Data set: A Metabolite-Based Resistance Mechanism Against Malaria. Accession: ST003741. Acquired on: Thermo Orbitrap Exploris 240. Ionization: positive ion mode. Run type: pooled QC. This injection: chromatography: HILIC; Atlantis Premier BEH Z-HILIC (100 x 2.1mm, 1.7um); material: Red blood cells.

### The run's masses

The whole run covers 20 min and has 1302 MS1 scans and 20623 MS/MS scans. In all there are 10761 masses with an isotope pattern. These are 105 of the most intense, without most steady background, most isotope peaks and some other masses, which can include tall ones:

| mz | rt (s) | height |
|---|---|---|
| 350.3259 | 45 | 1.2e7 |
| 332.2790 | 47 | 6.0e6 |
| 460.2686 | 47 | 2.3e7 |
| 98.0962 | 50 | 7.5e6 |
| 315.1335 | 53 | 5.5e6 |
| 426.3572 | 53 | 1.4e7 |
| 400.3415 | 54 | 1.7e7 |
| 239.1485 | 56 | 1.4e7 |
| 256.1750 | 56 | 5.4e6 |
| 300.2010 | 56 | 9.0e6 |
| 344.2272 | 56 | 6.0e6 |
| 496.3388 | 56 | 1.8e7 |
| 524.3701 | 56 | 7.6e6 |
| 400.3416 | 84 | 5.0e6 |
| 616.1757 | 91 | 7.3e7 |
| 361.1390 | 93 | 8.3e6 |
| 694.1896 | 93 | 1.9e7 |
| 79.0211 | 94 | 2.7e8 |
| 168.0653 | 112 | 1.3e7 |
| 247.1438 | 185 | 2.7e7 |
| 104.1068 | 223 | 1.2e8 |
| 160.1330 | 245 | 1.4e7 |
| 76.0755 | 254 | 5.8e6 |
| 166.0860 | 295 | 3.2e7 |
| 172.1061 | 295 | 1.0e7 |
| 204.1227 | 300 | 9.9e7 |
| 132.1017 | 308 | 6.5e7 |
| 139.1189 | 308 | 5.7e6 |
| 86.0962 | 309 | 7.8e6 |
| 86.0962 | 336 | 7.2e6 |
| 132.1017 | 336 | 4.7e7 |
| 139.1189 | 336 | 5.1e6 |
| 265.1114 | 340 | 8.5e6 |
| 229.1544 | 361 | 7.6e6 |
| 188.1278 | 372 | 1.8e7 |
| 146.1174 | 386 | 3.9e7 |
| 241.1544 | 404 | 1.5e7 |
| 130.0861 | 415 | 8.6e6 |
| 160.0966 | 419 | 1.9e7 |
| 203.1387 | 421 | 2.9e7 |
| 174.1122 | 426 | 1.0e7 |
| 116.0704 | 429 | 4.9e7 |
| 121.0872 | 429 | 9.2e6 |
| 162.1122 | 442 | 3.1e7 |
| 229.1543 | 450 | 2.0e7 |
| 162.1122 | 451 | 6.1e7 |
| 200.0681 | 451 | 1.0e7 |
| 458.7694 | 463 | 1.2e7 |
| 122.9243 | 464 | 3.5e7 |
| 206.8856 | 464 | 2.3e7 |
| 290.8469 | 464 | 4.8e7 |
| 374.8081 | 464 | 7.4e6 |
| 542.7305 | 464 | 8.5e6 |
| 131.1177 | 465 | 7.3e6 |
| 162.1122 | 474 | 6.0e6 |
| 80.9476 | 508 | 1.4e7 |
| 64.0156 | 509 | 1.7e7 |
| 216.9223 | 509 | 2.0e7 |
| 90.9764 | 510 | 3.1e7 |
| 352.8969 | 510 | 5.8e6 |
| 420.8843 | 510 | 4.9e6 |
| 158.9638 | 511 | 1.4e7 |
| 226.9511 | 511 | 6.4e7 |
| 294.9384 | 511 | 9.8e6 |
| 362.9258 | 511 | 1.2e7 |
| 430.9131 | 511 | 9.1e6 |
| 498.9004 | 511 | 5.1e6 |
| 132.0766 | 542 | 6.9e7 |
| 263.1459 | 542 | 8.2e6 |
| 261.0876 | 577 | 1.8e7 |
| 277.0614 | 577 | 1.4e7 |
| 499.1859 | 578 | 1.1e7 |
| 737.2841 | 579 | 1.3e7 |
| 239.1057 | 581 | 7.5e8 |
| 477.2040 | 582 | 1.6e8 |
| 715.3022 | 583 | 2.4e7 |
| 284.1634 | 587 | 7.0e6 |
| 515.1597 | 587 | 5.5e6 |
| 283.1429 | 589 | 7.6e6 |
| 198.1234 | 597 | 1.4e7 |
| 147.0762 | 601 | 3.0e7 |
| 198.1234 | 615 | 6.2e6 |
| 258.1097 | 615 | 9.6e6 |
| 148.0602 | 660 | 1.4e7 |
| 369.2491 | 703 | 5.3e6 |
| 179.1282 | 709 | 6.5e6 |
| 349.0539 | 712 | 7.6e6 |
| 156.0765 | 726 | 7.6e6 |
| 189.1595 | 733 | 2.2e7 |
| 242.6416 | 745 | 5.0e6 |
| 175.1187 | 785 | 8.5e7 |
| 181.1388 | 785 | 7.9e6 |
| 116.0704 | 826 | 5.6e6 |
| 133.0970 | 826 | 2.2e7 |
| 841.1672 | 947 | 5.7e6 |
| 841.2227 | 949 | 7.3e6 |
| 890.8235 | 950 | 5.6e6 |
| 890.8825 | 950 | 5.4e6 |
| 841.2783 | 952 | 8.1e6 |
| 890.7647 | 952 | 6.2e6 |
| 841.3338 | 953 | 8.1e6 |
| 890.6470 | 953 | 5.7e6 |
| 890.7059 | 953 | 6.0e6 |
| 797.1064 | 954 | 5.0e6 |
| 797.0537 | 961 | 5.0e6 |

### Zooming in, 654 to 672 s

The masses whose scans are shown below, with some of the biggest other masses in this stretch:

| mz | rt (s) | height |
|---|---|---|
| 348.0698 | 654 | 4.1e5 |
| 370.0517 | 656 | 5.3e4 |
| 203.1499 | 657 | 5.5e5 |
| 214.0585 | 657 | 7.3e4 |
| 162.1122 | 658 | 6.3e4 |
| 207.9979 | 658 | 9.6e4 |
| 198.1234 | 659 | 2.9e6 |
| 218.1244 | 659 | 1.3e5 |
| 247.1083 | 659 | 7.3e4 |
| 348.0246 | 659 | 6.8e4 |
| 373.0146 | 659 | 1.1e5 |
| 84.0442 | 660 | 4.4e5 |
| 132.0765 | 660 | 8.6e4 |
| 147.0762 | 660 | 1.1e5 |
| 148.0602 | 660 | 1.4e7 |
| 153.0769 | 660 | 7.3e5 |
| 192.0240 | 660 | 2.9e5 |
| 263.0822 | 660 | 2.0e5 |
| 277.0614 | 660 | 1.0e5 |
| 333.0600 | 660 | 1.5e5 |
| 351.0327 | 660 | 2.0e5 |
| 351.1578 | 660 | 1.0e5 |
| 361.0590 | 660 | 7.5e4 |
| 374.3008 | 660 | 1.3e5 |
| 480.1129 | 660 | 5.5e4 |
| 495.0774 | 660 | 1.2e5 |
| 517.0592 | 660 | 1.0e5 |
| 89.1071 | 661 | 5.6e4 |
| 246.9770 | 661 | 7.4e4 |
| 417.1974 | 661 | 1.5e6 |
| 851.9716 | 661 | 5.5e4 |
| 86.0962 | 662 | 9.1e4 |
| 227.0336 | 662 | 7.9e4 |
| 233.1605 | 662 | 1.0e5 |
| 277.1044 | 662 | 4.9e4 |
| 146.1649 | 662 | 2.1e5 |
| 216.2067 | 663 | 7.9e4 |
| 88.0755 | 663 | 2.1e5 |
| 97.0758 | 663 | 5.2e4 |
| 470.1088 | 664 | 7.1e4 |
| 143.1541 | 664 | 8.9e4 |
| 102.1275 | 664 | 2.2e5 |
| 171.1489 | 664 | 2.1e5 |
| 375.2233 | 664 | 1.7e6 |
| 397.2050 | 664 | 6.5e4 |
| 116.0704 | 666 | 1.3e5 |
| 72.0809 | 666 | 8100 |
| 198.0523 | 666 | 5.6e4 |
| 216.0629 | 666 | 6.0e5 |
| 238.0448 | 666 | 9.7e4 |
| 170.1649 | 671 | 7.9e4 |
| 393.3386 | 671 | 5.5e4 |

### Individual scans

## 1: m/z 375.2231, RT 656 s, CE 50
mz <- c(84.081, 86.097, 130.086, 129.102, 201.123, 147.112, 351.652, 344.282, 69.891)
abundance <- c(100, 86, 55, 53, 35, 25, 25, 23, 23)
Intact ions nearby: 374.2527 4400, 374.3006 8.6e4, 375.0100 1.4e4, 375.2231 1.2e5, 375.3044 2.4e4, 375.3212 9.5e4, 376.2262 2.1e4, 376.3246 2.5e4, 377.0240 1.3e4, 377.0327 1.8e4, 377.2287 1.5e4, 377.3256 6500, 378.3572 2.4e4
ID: Ion C16H31N4O6+, likely [M+H]+ of C16H30N4O6; structure open. The spectrum may be mixed.
Fragment ions:
- m/z 84.081 C5H10N+
- m/z 86.097 C5H12N+
- m/z 129.102 C6H13N2O+
- m/z 130.086 C6H12NO2+
- m/z 201.123 C9H17N2O3+
Structure candidates for C16H30N4O6 [M+H]+, most likely first:
- aspartylleucyllysine, CC(C)CC(NC(=O)C(N)CC(=O)O)C(=O)NC(CCCCN)C(=O)O, p=10%
- aspartylisoleucyllysine, CCC(C)C(NC(=O)C(N)CC(=O)O)C(=O)NC(CCCCN)C(=O)O, p=9%
- other, p=81%

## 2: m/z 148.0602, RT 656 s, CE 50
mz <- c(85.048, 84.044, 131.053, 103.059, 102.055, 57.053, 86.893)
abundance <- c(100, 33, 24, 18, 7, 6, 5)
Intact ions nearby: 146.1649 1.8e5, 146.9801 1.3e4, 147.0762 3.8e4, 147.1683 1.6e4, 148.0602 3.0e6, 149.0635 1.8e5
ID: Ion formula C5H10NO4+; adduct and structure open. Much of the strong signal is not assigned to this ion.

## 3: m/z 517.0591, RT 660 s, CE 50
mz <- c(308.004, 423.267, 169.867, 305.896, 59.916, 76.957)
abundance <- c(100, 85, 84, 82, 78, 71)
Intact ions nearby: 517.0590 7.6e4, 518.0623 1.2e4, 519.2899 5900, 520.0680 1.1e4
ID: Likely inorganic or metal-containing ion.

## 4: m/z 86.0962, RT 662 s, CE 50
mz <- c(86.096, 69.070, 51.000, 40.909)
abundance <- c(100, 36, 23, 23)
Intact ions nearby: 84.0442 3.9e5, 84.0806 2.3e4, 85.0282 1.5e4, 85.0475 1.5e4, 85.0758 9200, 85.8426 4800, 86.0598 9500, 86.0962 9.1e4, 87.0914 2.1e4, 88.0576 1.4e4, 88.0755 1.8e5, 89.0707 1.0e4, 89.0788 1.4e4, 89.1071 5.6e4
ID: Ion formula C5H12N+; adduct and structure open. May be an in-source fragment.

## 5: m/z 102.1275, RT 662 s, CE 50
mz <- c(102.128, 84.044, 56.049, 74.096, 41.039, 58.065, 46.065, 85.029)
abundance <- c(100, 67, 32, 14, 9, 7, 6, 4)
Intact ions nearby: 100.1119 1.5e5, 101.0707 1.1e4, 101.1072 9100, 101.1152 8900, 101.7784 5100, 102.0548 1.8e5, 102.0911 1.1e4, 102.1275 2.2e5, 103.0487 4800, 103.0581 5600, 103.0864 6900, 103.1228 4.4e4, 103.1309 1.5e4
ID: Ion formula C6H16N+; adduct and structure open.

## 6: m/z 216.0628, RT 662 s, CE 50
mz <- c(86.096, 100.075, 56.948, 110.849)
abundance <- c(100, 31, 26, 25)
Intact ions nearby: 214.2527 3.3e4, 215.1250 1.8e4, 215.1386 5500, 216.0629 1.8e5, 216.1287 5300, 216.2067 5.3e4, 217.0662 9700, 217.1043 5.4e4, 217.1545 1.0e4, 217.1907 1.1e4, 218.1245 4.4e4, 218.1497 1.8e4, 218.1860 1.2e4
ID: Ion formula probably C5H15NO6P+.
Fragment ions:
- m/z 86.096 C5H12N+
- m/z 100.075 C5H10NO+

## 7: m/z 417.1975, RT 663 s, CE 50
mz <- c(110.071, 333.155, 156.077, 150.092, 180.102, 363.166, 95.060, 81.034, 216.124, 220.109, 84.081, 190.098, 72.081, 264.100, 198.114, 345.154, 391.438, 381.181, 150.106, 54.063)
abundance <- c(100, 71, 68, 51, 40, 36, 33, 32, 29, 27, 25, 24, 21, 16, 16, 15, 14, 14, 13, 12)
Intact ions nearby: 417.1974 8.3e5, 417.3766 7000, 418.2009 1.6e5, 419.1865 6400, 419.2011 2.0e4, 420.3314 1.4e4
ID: Tentatively CC(C)C(NCC1(O)OCC(O)C(O)C1O)C(=O)NC(Cc1cnc[nH]1)C(=O)O or a related isomer (C17H28N4O8, [M+H]+).
Fragment ions:
- m/z 72.081 C4H10N+
- m/z 81.034 C5H5O+
- m/z 84.081 C5H10N+
- m/z 95.060 C5H7N2+
- m/z 110.071 C5H8N3+
- m/z 150.092 C9H12NO+
- m/z 156.077 C6H10N3O2+
- m/z 180.102 C10H14NO2+
- m/z 190.098 C10H12N3O+
- m/z 198.114 C13H14N2+•
- m/z 220.109 C13H16O3+•
- m/z 363.166 C17H23N4O5+
Structure candidates for C17H28N4O8 [M+H]+, most likely first:
- CC(C)C(NCC1(O)OCC(O)C(O)C1O)C(=O)NC(Cc1cnc[nH]1)C(=O)O, p=9%
- CC(C)C(NCC(=O)C(O)C(O)C(O)CO)C(=O)NC(Cc1cnc[nH]1)C(=O)O (in silico), p=7%
- CC(C)C(NCC1(O)OC(CO)C(O)C1O)C(=O)NC(Cc1cnc[nH]1)C(=O)O, p=6%
- other, p=78%

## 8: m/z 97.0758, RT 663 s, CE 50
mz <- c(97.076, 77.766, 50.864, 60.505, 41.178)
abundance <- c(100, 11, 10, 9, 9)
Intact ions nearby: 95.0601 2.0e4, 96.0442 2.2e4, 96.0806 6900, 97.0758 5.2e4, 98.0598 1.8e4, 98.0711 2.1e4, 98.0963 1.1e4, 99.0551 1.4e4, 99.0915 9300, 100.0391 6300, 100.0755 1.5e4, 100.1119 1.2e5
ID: Ion formula C5H9N2+; adduct and structure open. This scan alone may not settle the call.

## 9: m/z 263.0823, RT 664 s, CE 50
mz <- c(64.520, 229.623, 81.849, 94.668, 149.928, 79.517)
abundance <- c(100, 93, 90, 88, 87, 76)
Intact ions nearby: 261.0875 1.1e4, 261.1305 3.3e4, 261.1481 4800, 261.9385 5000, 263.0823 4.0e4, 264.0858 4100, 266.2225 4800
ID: Ion formula C8H20KN2O3S+; adduct and structure open. Another ion of the same compound would help confirm this. Much of the strong signal is not assigned to this ion.

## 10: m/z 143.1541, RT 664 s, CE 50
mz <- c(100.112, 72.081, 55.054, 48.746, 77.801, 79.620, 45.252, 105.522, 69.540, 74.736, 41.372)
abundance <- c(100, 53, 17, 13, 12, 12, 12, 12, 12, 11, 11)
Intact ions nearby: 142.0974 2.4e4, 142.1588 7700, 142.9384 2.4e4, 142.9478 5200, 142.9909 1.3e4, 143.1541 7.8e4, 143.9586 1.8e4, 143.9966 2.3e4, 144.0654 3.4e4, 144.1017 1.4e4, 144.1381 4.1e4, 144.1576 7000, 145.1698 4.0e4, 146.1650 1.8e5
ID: Ion formula C8H19N2+; adduct and structure open.
Fragment ions:
- m/z 55.054 C4H7+
- m/z 72.081 C4H10N+
- m/z 100.112 C6H14N+

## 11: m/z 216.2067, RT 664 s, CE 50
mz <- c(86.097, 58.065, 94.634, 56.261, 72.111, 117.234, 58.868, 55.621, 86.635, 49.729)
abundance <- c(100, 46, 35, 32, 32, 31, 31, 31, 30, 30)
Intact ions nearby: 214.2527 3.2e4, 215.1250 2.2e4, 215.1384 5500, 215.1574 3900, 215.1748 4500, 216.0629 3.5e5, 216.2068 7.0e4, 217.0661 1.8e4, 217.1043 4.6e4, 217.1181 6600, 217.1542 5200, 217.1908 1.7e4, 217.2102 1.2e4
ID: Ion C11H26N3O+, likely [M+H]+ of C11H25N3O; structure open. Much of the strong signal is not assigned to this ion. The spectrum may be mixed.

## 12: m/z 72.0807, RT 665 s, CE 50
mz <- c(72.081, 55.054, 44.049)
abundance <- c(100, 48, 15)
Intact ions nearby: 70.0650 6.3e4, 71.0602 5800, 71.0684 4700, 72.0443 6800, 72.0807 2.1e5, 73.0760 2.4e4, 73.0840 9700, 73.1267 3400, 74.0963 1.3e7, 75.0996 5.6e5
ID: Ion C4H10N+, likely [M+H]+ of C4H9N; structure open.
Fragment ions:
- m/z 44.049 C2H6N+
- m/z 55.054 C4H7+
- m/z 72.081 precursor
Structure candidates, most likely first:
- Pyrrolidine, C1CCNC1 as [M+H]+, p=22%
- 1-aminobutan-2-ol, CCC(O)CN as [M+H-H2O]+, p=3%
- other, p=75%

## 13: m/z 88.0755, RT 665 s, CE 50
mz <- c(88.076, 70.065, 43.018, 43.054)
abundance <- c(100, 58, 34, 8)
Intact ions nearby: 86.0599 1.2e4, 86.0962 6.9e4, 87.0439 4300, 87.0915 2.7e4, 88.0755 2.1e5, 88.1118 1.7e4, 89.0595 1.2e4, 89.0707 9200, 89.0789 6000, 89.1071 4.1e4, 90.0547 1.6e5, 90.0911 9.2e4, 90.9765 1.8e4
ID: Ion C4H10NO+, likely [M+H]+ of C4H9NO; structure open.
Fragment ions:
- m/z 43.018 C2H3O+
- m/z 43.054 C3H7+
- m/z 70.065 C4H8N+
- m/z 88.076 precursor

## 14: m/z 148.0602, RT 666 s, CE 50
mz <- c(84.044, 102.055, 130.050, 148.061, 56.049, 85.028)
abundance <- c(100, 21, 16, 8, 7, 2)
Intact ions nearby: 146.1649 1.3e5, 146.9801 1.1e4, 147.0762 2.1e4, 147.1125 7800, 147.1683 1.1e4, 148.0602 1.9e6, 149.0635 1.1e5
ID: glutamic acid, C5H9NO4, [M+H]+, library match (level 2). SMILES NC(CCC(=O)O)C(=O)O.
Fragment ions:
- m/z 56.049 C3H6N+
- m/z 84.044 C4H6NO+
- m/z 85.028 C4H5O2+
- m/z 102.055 C4H8NO2+
- m/z 130.050 C5H8NO3+
- m/z 148.061 precursor

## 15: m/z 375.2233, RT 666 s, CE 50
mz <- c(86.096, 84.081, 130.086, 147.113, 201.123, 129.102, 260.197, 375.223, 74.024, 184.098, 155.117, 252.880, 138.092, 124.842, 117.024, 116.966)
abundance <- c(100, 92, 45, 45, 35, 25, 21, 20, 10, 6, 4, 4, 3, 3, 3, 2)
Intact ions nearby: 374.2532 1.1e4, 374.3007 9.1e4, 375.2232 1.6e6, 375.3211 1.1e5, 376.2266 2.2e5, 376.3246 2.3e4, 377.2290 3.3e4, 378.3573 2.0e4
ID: Ion C16H31N4O6+, likely [M+H]+ of C16H30N4O6; structure open.
Fragment ions:
- m/z 74.024 C2H4NO2+
- m/z 84.081 C5H10N+
- m/z 86.096 C5H12N+
- m/z 129.102 C6H13N2O+
- m/z 130.086 C6H12NO2+
- m/z 147.113 C6H15N2O2+
- m/z 155.117 C8H15N2O+
- m/z 201.123 C9H17N2O3+
- m/z 260.197 C12H26N3O3+
- m/z 375.223 precursor
Structure candidates for C16H30N4O6 [M+H]+, most likely first:
- aspartylleucyllysine, CC(C)CC(NC(=O)C(N)CC(=O)O)C(=O)NC(CCCCN)C(=O)O, p=10%
- aspartylisoleucyllysine, CCC(C)C(NC(=O)C(N)CC(=O)O)C(=O)NC(CCCCN)C(=O)O, p=9%
- other, p=81%

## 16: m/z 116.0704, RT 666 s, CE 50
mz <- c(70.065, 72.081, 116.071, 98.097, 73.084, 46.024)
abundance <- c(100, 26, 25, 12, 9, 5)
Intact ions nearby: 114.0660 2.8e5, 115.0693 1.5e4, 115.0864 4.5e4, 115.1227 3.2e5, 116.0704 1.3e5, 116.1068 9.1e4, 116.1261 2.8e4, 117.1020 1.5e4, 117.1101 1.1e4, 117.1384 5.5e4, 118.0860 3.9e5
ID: C5H9NO2, seen as [M+H]+; assigned to Proline, O=C(O)C1CCCN1. Likely class: Carboxylic acids and derivatives.
Fragment ions:
- m/z 70.065 C4H8N+ pyrrolinium (proline/pyrrolidine immonium)
- m/z 72.081 C4H10N+
- m/z 116.071 precursor
Structure candidates for C5H9NO2 [M+H]+, most likely first:
- Proline, O=C(O)C1CCCN1, p=95%
- other, p=5%

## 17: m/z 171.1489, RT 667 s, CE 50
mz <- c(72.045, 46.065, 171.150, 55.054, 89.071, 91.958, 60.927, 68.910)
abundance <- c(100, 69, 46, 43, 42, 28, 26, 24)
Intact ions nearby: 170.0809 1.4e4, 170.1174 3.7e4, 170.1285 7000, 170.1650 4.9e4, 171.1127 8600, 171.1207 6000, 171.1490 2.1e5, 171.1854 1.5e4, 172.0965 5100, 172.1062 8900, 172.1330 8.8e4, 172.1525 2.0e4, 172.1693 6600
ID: Ion C9H19N2O+, likely [M+H]+ of C9H18N2O; structure open.
Fragment ions:
- m/z 46.065 C2H8N+
- m/z 55.054 C4H7+
- m/z 72.045 C3H6NO+
- m/z 89.071 C3H9N2O+
- m/z 171.150 precursor
Structure candidates for C9H18N2O [M+H]+, most likely first:
- 3-Cyclohexyl-1,1-dimethylurea, CN(C)C(=O)NC1CCCCC1, p=30%
- other, p=70%

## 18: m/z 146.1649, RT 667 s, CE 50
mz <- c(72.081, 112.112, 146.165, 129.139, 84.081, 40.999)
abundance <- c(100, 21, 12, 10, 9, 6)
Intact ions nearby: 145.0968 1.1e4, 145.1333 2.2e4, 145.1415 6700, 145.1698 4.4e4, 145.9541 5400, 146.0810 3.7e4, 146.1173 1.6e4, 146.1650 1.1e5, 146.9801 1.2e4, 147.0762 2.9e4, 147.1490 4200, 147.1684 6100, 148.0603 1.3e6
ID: C7H19N3, seen as [M+H]+; assigned to spermidine, NCCCCNCCCN. Likely class: Organonitrogen compounds.
Fragment ions:
- m/z 72.081 C4H10N+ (*CCCCN)
- m/z 129.139 C7H17N2+
- m/z 146.165 precursor
Structure candidates for C7H19N3 [M+H]+, most likely first:
- spermidine, NCCCCNCCCN, p=95%
- other, p=5%

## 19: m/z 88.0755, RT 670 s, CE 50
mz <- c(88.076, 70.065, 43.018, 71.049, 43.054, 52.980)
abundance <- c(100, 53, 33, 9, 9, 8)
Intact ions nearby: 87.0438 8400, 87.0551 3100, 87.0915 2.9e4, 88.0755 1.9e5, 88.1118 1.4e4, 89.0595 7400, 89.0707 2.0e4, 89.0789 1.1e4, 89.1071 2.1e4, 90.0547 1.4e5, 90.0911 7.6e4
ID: Ion formula C4H10NO+; adduct and structure open.
Fragment ions:
- m/z 43.018 C2H3O+
- m/z 43.054 C3H7+
- m/z 70.065 C4H8N+
- m/z 71.049 C4H7O+
- m/z 88.076 precursor

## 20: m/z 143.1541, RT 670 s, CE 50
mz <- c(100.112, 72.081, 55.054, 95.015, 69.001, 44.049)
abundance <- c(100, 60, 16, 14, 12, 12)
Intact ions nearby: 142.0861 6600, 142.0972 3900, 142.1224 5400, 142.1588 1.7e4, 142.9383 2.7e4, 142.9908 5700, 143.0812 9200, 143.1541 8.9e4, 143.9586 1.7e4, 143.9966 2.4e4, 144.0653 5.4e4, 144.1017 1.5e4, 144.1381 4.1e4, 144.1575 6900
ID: Ion formula C8H19N2+; adduct and structure open.
Fragment ions:
- m/z 44.049 C2H6N+
- m/z 55.054 C4H7+
- m/z 72.081 C4H10N+
- m/z 100.112 C6H14N+

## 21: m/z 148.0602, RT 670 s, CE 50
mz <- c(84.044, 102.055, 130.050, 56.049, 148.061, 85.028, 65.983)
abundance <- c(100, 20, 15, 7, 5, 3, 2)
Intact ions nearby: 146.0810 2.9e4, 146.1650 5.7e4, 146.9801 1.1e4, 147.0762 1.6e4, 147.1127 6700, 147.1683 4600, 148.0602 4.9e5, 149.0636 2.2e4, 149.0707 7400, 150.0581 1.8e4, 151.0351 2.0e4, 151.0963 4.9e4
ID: Putatively glutamic acid (C5H9NO4, [M+H]+): NC(CCC(=O)O)C(=O)O.
Fragment ions:
- m/z 56.049 C3H6N+
- m/z 84.044 C4H6NO+
- m/z 85.028 C4H5O2+
- m/z 102.055 C4H8NO2+
- m/z 130.050 C5H8NO3+
- m/z 148.061 precursor

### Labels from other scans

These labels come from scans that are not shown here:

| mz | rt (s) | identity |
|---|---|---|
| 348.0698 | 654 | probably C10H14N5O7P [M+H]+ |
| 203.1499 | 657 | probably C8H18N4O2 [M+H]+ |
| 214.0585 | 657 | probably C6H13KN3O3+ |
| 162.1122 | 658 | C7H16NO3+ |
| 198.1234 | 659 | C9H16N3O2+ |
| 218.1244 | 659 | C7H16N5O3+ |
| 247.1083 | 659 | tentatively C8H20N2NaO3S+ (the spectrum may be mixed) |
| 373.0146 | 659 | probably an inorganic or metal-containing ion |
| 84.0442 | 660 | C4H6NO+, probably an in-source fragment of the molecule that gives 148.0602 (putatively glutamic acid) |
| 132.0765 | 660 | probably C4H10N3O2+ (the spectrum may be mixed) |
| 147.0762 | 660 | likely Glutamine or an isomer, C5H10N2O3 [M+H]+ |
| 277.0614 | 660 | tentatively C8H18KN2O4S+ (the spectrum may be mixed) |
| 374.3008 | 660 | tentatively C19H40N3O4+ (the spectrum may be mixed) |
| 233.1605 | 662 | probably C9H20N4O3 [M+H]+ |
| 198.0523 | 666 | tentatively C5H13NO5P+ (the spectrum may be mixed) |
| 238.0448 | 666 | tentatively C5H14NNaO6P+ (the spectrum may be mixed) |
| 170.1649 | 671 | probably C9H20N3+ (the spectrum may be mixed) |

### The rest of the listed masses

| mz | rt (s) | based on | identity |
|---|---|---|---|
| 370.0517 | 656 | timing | probably [M+Na]+ of the molecule that gives 348.0698 (C10H14N5O7P) |
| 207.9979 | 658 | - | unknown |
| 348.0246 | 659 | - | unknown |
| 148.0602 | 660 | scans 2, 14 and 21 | putatively glutamic acid, C5H9NO4 [M+H]+ |
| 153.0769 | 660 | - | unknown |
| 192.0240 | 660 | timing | probably [M+2Na-H]+ of the molecule that gives 148.0602 (putatively glutamic acid) |
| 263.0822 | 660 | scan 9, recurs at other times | probably C8H20KN2O3S+ (the spectrum may be mixed) (perhaps background, or a peak's tail) |
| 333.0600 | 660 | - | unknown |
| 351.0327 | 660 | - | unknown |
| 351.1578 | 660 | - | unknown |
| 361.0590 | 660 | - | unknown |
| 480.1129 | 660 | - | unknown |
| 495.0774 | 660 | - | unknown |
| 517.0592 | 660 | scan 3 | probably an inorganic or metal-containing ion |
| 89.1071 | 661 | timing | probably [M+NH4]+ of the molecule that gives 72.0809 (C4H9N) |
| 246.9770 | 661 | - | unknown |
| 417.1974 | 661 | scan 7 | tentatively CC(C)C(NCC1(O)OCC(O)C(O)C1O)C(=O)NC(Cc1cnc[nH]1)C(=O)O or an isomer, C17H28N4O8 [M+H]+ |
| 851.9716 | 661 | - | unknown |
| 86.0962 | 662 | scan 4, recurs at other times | probably C5H12N+ (perhaps background, or a peak's tail) |
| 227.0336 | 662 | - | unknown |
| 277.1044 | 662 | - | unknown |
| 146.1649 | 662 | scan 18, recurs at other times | spermidine, C7H19N3 [M+H]+ (perhaps background, or a peak's tail) |
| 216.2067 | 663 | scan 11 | probably C11H25N3O [M+H]+ (the spectrum may be mixed) |
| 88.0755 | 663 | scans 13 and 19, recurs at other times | probably C4H9NO [M+H]+ (perhaps background, or a peak's tail) |
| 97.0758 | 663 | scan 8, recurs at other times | probably C5H9N2+ (perhaps background, or a peak's tail) |
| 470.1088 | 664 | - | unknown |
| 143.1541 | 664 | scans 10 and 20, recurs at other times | C8H19N2+ (perhaps background, or a peak's tail) |
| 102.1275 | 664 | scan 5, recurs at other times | probably C6H16N+ (perhaps background, or a peak's tail) |
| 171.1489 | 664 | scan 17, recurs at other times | probably C9H18N2O [M+H]+ (perhaps background, or a peak's tail) |
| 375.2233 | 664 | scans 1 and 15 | probably C16H30N4O6 [M+H]+ (the spectrum may be mixed) |
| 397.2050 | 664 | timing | probably [M+Na]+ of the molecule that gives 375.2233 (C16H30N4O6) |
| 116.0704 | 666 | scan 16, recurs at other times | Proline, C5H9NO2 [M+H]+ (perhaps background, or a peak's tail) |
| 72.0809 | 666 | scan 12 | probably C4H9N [M+H]+ |
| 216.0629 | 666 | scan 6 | tentatively C5H15NO6P+ |
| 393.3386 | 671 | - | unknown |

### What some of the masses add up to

- At 654 s, 2 masses probably come from one molecule, C10H14N5O7P: 348.0698 [M+H]+ and 370.0517 [M+Na]+.
- At 660 s, 3 masses probably come from one molecule, putatively glutamic acid (C5H9NO4): 148.0602 [M+H]+, 192.0240 [M+2Na-H]+ and 84.0442 fragment.
- At 664 s, 2 masses probably come from one molecule, C16H30N4O6: 375.2233 [M+H]+ and 397.2050 [M+Na]+.
- At 666 s, 2 masses probably come from one molecule, C4H9N: 72.0809 [M+H]+ and 89.1071 [M+NH4]+.